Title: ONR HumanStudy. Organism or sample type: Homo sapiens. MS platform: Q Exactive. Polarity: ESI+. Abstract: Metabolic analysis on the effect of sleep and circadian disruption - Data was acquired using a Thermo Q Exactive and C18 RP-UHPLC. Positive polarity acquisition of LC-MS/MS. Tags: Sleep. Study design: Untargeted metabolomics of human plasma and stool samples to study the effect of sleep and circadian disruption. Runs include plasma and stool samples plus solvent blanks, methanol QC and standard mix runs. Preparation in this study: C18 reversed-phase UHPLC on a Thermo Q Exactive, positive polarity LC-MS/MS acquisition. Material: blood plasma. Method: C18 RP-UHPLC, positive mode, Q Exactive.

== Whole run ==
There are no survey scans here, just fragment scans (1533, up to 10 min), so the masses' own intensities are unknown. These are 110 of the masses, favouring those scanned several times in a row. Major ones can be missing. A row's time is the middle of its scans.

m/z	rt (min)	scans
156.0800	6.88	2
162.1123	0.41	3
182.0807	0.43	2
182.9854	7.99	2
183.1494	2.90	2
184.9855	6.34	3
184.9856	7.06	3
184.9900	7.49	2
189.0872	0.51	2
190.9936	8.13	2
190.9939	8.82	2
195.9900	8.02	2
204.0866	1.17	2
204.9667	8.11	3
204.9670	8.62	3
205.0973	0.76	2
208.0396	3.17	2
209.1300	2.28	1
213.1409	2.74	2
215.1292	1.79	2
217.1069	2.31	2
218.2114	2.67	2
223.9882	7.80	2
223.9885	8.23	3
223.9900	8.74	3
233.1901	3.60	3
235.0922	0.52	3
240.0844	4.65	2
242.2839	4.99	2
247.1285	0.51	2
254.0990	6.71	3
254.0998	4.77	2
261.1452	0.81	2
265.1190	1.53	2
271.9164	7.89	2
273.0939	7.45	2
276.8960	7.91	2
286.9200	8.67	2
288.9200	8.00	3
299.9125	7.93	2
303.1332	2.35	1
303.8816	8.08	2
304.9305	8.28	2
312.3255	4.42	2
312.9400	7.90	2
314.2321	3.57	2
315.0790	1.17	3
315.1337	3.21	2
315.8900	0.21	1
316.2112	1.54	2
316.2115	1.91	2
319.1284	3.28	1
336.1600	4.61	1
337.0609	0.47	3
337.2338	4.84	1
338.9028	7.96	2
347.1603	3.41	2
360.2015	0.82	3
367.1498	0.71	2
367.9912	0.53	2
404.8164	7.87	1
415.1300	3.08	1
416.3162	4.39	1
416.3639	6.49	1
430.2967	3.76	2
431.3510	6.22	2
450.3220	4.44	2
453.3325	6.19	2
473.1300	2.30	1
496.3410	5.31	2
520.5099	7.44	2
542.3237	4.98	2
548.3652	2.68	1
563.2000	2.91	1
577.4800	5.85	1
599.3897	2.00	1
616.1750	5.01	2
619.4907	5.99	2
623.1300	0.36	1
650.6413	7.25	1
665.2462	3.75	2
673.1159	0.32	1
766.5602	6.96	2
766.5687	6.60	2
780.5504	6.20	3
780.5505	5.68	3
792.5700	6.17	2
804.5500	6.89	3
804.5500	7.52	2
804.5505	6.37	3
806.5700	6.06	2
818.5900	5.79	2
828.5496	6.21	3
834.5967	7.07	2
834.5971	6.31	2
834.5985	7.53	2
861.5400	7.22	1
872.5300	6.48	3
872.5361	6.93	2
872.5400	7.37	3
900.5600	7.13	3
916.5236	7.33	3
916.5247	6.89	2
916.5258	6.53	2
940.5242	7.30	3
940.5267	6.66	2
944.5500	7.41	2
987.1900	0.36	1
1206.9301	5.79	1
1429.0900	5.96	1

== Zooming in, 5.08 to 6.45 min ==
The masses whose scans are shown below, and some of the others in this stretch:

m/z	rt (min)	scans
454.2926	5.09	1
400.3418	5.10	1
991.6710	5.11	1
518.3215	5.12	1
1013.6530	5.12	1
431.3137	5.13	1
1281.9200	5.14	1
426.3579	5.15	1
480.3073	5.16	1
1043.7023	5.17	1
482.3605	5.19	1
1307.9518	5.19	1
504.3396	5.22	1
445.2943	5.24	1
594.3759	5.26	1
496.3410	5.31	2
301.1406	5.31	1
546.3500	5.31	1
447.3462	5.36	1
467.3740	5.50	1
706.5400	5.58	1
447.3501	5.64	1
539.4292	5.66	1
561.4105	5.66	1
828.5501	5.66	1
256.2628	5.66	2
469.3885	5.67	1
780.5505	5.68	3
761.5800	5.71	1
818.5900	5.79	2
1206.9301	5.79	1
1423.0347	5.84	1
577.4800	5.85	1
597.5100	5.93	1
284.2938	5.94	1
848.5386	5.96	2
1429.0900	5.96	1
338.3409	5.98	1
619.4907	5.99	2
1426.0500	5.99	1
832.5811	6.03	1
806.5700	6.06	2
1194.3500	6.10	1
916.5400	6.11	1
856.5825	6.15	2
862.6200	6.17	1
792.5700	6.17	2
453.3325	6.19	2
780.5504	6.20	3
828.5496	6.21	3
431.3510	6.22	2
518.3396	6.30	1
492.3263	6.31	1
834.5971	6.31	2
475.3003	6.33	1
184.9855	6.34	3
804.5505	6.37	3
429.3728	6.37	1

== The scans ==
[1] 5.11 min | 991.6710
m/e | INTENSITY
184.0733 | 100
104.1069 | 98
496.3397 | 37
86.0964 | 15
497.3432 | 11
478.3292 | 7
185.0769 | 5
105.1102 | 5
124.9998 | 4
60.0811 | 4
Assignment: Ion formula C48H101N2O14P2+; adduct and structure open. (p = 0.98). Likely class: Glycerophospholipids.
Peak assignments: m/z 60.0811 C3H10N+; m/z 86.0964 C5H12N+; m/z 104.1069 C5H14NO+; m/z 124.9998 C2H6O4P+; m/z 184.0733 C5H15NO4P+

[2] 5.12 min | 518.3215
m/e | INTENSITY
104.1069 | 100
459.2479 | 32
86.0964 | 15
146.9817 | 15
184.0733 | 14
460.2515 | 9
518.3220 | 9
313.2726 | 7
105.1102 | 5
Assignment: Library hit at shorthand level: LPC 16:0 | C24H50NO7P | [M+Na]+. Compound class: lysophosphatidylcholine.
Peak assignments: m/z 86.0964 C5H12N+; m/z 104.1069 C5H14NO+; m/z 146.9817 C2H5NaO4P+; m/z 313.2726 C19H37O3+; m/z 459.2479 C21H41NaO7P+; m/z 518.3220 C24H50NNaO7P+ precursor

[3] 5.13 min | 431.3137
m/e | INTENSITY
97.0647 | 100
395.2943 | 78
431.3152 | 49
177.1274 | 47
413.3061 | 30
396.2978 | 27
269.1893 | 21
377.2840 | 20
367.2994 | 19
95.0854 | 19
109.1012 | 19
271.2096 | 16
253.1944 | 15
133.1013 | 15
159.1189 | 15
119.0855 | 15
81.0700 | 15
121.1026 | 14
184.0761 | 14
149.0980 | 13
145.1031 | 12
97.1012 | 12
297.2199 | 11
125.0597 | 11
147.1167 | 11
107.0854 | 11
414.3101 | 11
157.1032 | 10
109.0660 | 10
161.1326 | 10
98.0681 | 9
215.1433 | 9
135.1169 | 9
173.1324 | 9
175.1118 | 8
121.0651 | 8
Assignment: Level 3: C27H42O4 | [M+H]+ | CC12CCC3C(C(O)CC4=CC(=O)CCC43C)C1CCC2C(C)CCCC(C)C(=O)O or isomer The isomer CC(CCCC(C)C1CCC2C3C(O)C=C4CC(=O)CCC4(C)C3CCC12C)C(=O)O fits about as well. (Lipids and lipid-like molecules / Steroids and steroid derivatives).
Peak assignments: m/z 81.0700 C6H9+; m/z 95.0854 C7H11+; m/z 97.0647 C6H9O+; m/z 107.0854 C8H11+; m/z 109.1012 C8H13+; m/z 119.0855 C9H11+; m/z 125.0597 C7H9O2+; m/z 133.1013 C10H13+; m/z 135.1169 C10H15+; m/z 147.1167 C11H15+; m/z 173.1324 C13H17+; m/z 175.1118 C12H15O+; m/z 177.1274 C12H17O+; m/z 215.1433 C15H19O+; m/z 253.1944 C19H25+; m/z 269.1893 C19H25O+; m/z 297.2199 C21H29O+; m/z 367.2994 C26H39O+; m/z 377.2840 C27H37O+; m/z 395.2943 C27H39O2+; m/z 413.3061 C27H41O3+; m/z 431.3152 C27H43O4+ precursor

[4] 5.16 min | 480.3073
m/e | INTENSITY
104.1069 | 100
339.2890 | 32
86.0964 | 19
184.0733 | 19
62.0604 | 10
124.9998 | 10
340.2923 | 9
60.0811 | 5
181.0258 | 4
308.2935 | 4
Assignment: Ion formula C23H47NO7P+; adduct and structure open. (p = 1.00). Likely class: Glycerophospholipids.
Peak assignments: m/z 60.0811 C3H10N+; m/z 62.0604 C2H8NO+; m/z 86.0964 C5H12N+; m/z 104.1069 C5H14NO+; m/z 124.9998 C2H6O4P+; m/z 184.0733 C5H15NO4P+; m/z 339.2890 C21H39O3+

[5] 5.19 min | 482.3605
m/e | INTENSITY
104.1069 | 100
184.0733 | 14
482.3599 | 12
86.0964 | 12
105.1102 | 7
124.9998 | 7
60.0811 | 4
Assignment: [M+H]+ of LPC O-16:0, C24H52NO6P; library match, given at the level the spectrum supports. Class: ether lysophosphatidylcholine.
Peak assignments: m/z 60.0811 C3H10N+; m/z 86.0964 C5H12N+; m/z 104.1069 C5H14NO+; m/z 124.9998 C2H6O4P+; m/z 184.0733 C5H15NO4P+; m/z 482.3599 C24H53NO6P+ precursor

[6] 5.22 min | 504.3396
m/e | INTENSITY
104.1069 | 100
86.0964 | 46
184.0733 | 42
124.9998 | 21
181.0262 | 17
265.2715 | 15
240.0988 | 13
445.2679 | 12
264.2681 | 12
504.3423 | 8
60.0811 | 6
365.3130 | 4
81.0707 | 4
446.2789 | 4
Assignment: Comes out with scan 5, and the two masses fit one molecule, C24H52NO6P, as [M+H]+ there and [M+Na]+ here. From this scan alone: Ion C26H51NO6P+, likely [M+H]+ of C26H50NO6P; structure open. (p = 0.92). Likely class: Glycerophospholipids.
Peak assignments: m/z 60.0811 C3H10N+; m/z 86.0964 C5H12N+; m/z 104.1069 C5H14NO+; m/z 124.9998 C2H6O4P+; m/z 181.0262 C5H10O5P+; m/z 184.0733 C5H15NO4P+; m/z 240.0988 C8H19NO5P+; m/z 264.2681 C18H34N+; m/z 504.3423 C26H51NO6P+ precursor

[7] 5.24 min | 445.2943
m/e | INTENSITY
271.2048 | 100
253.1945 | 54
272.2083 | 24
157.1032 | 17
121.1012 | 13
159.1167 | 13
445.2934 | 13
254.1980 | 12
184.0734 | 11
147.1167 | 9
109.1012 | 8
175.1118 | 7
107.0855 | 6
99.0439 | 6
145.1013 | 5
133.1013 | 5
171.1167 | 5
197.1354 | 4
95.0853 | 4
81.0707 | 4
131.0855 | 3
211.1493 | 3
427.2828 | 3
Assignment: Ion C27H41O5+, likely [M+H]+ of C27H40O5; structure open. (p = 0.97). Likely class: Steroids and steroid derivatives.
Peak assignments: m/z 95.0853 C7H11+; m/z 99.0439 C5H7O2+; m/z 107.0855 C8H11+; m/z 109.1012 C8H13+; m/z 121.1012 C9H13+; m/z 133.1013 C10H13+; m/z 145.1013 C11H13+; m/z 147.1167 C11H15+; m/z 159.1167 C12H15+; m/z 171.1167 C13H15+; m/z 175.1118 C12H15O+; m/z 253.1945 C19H25+; m/z 271.2048 C19H27O+; m/z 445.2934 C27H41O5+ precursor

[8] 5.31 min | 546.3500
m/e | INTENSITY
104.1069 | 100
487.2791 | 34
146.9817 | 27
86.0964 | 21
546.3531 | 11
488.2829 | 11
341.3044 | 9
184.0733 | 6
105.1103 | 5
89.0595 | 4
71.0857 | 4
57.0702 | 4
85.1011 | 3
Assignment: LPC 18:0, C26H54NO7P, [M+Na]+ (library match). Class: lysophosphatidylcholine.
Peak assignments: m/z 57.0702 C4H9+; m/z 71.0857 C5H11+; m/z 85.1011 C6H13+; m/z 86.0964 C5H12N+; m/z 104.1069 C5H14NO+; m/z 146.9817 C2H5NaO4P+; m/z 341.3044 C21H41O3+; m/z 487.2791 C23H45NaO7P+; m/z 546.3531 C26H54NNaO7P+ precursor

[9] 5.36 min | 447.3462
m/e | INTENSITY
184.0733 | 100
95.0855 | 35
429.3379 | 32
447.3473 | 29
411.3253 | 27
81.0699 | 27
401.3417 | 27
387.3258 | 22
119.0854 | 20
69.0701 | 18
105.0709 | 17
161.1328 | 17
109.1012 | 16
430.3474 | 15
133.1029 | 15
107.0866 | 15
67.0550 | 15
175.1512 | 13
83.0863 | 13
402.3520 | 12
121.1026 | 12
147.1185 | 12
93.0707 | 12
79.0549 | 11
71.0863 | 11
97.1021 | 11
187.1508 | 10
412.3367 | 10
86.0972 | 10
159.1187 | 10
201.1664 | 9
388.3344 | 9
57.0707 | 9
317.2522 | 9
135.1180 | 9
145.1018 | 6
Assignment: Level 4: C28H47O4+.
Peak assignments: m/z 57.0707 C4H9+; m/z 67.0550 C5H7+; m/z 69.0701 C5H9+; m/z 71.0863 C5H11+; m/z 79.0549 C6H7+; m/z 81.0699 C6H9+; m/z 83.0863 C6H11+; m/z 93.0707 C7H9+; m/z 95.0855 C7H11+; m/z 97.1021 C7H13+; m/z 105.0709 C8H9+; m/z 107.0866 C8H11+; m/z 109.1012 C8H13+; m/z 119.0854 C9H11+; m/z 145.1018 C11H13+; m/z 161.1328 C12H17+; m/z 387.3258 C26H43O2+; m/z 401.3417 C27H45O2+; m/z 402.3520 C27H46O2+•; m/z 411.3253 C28H43O2+; m/z 429.3379 C28H45O3+; m/z 447.3473 C28H47O4+ precursor

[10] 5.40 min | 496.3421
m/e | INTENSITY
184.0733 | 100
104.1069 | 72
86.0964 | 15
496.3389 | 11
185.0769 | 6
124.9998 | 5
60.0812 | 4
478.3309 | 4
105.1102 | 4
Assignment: Level 3: LPC 16:0 | C24H50NO7P | [M+H]+.
Peak assignments: m/z 60.0812 C3H10N+; m/z 86.0964 C5H12N+; m/z 104.1069 C5H14NO+; m/z 124.9998 C2H6O4P+; m/z 184.0733 C5H15NO4P+; m/z 478.3309 C24H49NO6P+; m/z 496.3389 C24H51NO7P+ precursor

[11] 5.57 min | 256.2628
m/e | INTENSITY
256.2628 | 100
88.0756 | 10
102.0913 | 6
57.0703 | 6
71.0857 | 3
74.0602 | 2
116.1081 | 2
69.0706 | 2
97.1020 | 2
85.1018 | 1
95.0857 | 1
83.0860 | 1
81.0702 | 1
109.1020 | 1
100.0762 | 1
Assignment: Palmitamide, C16H33NO, [M+H]+, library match (level 2). SMILES CCCCCCCCCCCCCCCC(N)=O Chain isomers are possible. Belongs to Lipids and lipid-like molecules / Fatty Acyls.
Peak assignments: m/z 57.0703 C4H9+; m/z 69.0706 C5H9+; m/z 71.0857 C5H11+; m/z 74.0602 C3H8NO+; m/z 81.0702 C6H9+; m/z 83.0860 C6H11+; m/z 85.1018 C6H13+; m/z 88.0756 C4H10NO+; m/z 95.0857 C7H11+; m/z 97.1020 C7H13+; m/z 100.0762 C5H10NO+; m/z 102.0913 C5H12NO+; m/z 116.1081 C6H14NO+; m/z 256.2628 C16H34NO+ precursor

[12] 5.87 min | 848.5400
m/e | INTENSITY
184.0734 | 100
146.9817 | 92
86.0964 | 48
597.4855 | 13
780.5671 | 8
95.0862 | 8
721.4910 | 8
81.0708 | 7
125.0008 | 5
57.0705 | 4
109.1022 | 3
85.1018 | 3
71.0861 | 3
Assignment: Ion formula C45H80NNaO10P+; adduct and structure open. Another ion of the same compound would help confirm this. (p = 0.91).
Peak assignments: m/z 81.0708 C6H9+; m/z 86.0964 C5H12N+; m/z 95.0862 C7H11+; m/z 146.9817 C2H5NaO4P+

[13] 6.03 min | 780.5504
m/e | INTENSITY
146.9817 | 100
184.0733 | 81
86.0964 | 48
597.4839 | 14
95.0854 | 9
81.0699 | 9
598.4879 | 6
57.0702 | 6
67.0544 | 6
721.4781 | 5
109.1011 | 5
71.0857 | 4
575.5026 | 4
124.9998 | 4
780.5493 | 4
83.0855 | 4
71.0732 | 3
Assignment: Ion C42H80NNaO8P+, likely [M+Na]+ of C42H80NO8P; structure open. (p = 0.95). Likely class: Glycerophospholipids.
Peak assignments: m/z 57.0702 C4H9+; m/z 67.0544 C5H7+; m/z 71.0857 C5H11+; m/z 81.0699 C6H9+; m/z 86.0964 C5H12N+; m/z 95.0854 C7H11+; m/z 109.1011 C8H13+; m/z 146.9817 C2H5NaO4P+; m/z 721.4781 C39H71NaO8P+; m/z 780.5493 C42H80NNaO8P+ precursor

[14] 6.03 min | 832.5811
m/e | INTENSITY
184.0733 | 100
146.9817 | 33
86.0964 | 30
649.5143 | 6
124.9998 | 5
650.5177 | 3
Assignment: Ion C48H83NO8P+, likely [M+H]+ of C48H82NO8P; structure open. (p = 0.96). Likely class: Glycerophospholipids.
Peak assignments: m/z 86.0964 C5H12N+; m/z 124.9998 C2H6O4P+; m/z 184.0733 C5H15NO4P+

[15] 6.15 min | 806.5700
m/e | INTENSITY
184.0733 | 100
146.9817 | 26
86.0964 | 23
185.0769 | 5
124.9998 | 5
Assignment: Lipid PC 38:6 (C46H80NO8P, [M+H]+); chains and positions are not fixed. (p = 0.95).
Peak assignments: m/z 86.0964 C5H12N+; m/z 124.9998 C2H6O4P+; m/z 184.0733 C5H15NO4P+

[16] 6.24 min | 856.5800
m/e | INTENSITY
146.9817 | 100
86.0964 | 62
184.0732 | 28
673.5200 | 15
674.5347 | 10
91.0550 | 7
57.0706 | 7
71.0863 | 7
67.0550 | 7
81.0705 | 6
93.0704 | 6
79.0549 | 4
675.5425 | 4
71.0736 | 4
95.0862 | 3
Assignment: Lipid PC 40:6 (C48H84NO8P, [M+Na]+); chains and positions are not fixed. (p = 0.91).
Peak assignments: m/z 57.0706 C4H9+; m/z 67.0550 C5H7+; m/z 71.0863 C5H11+; m/z 81.0705 C6H9+; m/z 86.0964 C5H12N+; m/z 91.0550 C7H7+; m/z 93.0704 C7H9+; m/z 146.9817 C2H5NaO4P+

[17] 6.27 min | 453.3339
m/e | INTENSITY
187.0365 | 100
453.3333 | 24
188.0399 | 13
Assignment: Ion C28H46NaO3+, likely [M+Na]+ of C28H46O3; structure open. Another ion of the same compound would help confirm this. (p = 0.71).
Peak assignments: m/z 187.0365 C9H8NaO3+; m/z 453.3333 C28H46NaO3+ precursor

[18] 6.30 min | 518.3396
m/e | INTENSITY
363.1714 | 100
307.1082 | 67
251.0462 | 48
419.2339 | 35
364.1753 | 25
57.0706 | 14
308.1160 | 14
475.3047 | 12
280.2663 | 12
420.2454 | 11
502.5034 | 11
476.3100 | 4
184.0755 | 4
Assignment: Ion formula probably C30H49NO4P+. (p = 0.70).
Structure candidates for C30H45O4P [M+NH4]+, most likely first: C=COP(=O)(Oc1ccc(C(C)(C)C)cc1C(C)(C)C)Oc1ccc(C(C)(C)C)cc1C(C)(C)C (in silico) (0.18); other (0.82)
Peak assignments: m/z 57.0706 C4H9+; m/z 251.0462 C12H12O4P+; m/z 307.1082 C16H20O4P+; m/z 308.1160 C16H21O4P+•; m/z 363.1714 C20H28O4P+; m/z 419.2339 C24H36O4P+

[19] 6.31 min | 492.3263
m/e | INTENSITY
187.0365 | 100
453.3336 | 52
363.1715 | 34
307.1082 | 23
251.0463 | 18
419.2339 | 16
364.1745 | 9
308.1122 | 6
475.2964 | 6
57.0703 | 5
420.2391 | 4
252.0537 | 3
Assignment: Ion formula probably C28H47NO4P+. This scan alone may not settle the call. Much of the strong signal is not assigned to this ion.

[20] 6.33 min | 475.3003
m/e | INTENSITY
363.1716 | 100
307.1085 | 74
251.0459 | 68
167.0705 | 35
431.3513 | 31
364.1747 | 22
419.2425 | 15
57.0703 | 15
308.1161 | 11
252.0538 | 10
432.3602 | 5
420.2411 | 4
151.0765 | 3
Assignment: [M+H]+ of C28H43O4P; best candidate, uncertain: bis(2,4-ditert-butylphenyl) hydrogen phosphate, CC(C)(C)c1ccc(OP(=O)(O)Oc2ccc(C(C)(C)C)cc2C(C)(C)C)c(C(C)(C)C)c1. (p = 0.68). Likely class: Organic phosphoric acids and derivatives.
Structure candidates for C28H43O4P [M+H]+, most likely first: bis(2,4-ditert-butylphenyl) hydrogen phosphate, CC(C)(C)c1ccc(OP(=O)(O)Oc2ccc(C(C)(C)C)cc2C(C)(C)C)c(C(C)(C)C)c1 (0.68); other (0.32)
Peak assignments: m/z 57.0703 C4H9+; m/z 251.0459 C12H12O4P+; m/z 252.0538 C12H13O4P+•; m/z 307.1085 C16H20O4P+; m/z 308.1161 C16H21O4P+•; m/z 363.1716 C20H28O4P+

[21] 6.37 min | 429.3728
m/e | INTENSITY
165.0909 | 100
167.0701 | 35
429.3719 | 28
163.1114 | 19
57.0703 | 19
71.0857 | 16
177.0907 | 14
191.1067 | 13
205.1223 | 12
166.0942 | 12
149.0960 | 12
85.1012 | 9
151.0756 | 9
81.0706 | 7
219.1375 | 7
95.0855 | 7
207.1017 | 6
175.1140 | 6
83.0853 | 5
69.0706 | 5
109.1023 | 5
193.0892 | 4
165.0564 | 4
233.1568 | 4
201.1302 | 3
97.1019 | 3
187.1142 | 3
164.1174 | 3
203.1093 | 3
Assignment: Ion formula C29H49O2+; adduct and structure open. (p = 0.98). Likely class: Prenol lipids.
Structure candidates for C29H48O2 [M+H]+, most likely first: Cc1c(C)c2c(c(C)c1O)CCC(C)(C=CCC(C)CCCC(C)CCCC(C)C)O2 (0.26); other (0.74)
Peak assignments: m/z 57.0703 C4H9+; m/z 69.0706 C5H9+; m/z 71.0857 C5H11+; m/z 81.0706 C6H9+; m/z 83.0853 C6H11+; m/z 85.1012 C6H13+; m/z 95.0855 C7H11+; m/z 109.1023 C8H13+; m/z 149.0960 C10H13O+; m/z 151.0756 C9H11O2+; m/z 163.1114 C11H15O+; m/z 165.0909 C10H13O2+; m/z 177.0907 C11H13O2+; m/z 191.1067 C12H15O2+; m/z 205.1223 C13H17O2+; m/z 219.1375 C14H19O2+; m/z 429.3719 C29H49O2+ precursor

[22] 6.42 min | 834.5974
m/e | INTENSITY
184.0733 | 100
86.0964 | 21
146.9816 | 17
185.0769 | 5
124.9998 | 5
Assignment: Lipid PC 40:6 (C48H84NO8P, [M+H]+); chains and positions are not fixed. (p = 0.98).
Peak assignments: m/z 86.0964 C5H12N+; m/z 124.9998 C2H6O4P+; m/z 184.0733 C5H15NO4P+

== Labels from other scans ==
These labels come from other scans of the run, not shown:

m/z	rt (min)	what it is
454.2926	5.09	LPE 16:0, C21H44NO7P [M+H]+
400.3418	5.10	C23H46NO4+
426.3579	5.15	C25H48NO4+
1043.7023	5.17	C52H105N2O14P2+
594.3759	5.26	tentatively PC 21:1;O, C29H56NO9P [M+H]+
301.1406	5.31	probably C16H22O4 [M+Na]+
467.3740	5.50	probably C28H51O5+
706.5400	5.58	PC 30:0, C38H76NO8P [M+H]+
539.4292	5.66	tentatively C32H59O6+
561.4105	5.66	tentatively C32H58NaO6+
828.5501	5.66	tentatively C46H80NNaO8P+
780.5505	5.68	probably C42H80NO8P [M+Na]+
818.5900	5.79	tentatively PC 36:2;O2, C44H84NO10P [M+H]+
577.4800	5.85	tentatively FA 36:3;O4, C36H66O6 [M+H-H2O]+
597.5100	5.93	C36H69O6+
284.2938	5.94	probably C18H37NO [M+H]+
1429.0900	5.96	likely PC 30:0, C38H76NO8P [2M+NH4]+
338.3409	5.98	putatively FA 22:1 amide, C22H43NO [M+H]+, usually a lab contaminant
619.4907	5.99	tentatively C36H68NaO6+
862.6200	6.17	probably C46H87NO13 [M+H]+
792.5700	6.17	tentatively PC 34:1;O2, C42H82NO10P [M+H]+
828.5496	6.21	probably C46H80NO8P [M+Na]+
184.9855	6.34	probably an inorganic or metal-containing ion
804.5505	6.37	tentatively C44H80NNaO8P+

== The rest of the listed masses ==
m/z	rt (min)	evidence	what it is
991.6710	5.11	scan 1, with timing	probably [2M+H]+ of the molecule that gives 518.3215 (putatively LPC 16:0)
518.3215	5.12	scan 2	putatively LPC 16:0, C24H50NO7P [M+Na]+
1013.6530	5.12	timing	probably [2M+Na]+ of the molecule that gives 518.3215 (putatively LPC 16:0)
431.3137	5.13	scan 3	tentatively CC(CCCC(C)C1CCC2C3C(O)CC4=CC(=O)CCC4(C)C3CCC12C)C(=O)O or an isomer, C27H42O4 [M+H]+
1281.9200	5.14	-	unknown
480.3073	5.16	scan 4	C23H47NO7P+
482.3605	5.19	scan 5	putatively LPC O-16:0, C24H52NO6P [M+H]+
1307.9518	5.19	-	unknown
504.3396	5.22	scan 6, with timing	probably C26H50NO6P [M+H]+, though it may just be [M+Na]+ of the molecule that gives 482.3605 (putatively LPC O-16:0)
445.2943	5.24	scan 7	probably C27H40O5 [M+H]+
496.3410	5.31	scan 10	LPC 16:0, C24H50NO7P [M+H]+
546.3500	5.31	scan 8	putatively LPC 18:0, C26H54NO7P [M+Na]+
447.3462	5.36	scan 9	C28H47O4+
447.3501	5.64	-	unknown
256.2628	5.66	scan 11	putatively Palmitamide or an isomer, C16H33NO [M+H]+, usually a lab contaminant
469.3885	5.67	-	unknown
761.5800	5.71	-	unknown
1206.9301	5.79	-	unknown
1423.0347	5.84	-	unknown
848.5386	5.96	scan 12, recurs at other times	probably C45H80NNaO10P+ (perhaps background, or a peak's tail)
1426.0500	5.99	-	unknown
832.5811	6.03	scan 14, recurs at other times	probably C48H82NO8P [M+H]+ (perhaps background, or a peak's tail)
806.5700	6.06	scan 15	PC 38:6, C46H80NO8P [M+H]+
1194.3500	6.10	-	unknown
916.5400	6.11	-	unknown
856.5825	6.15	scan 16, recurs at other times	PC 40:6, C48H84NO8P [M+Na]+ (perhaps background, or a peak's tail)
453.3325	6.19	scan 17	probably C28H46O3 [M+Na]+
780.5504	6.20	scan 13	probably C42H80NO8P [M+Na]+
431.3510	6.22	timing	probably [M+H]+ of the molecule that gives 453.3325 (C28H46O3)
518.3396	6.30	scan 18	tentatively C30H49NO4P+
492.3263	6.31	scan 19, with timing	probably [M+NH4]+ of the molecule that gives 475.3003 (C28H43O4P), usually a lab contaminant
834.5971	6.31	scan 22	PC 40:6, C48H84NO8P [M+H]+
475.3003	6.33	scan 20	tentatively bis(2,4-ditert-butylphenyl) hydrogen phosphate, C28H43O4P [M+H]+, usually a lab contaminant
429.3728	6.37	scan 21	C29H49O2+

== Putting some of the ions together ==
- At 5.12 min, 3 masses probably come from one molecule, putatively LPC 16:0 (C24H50NO7P): 518.3215 [M+Na]+, 991.6710 [2M+H]+ and 1013.6530 [2M+Na]+.
- At 6.19 min, 2 masses probably come from one molecule, C28H46O3: 453.3325 [M+Na]+ and 431.3510 [M+H]+.
- At 6.33 min, 2 masses probably come from one molecule, tentatively bis(2,4-ditert-butylphenyl) hydrogen phosphate (C28H43O4P), usually a lab contaminant: 475.3003 [M+H]+ and 492.3263 [M+NH4]+.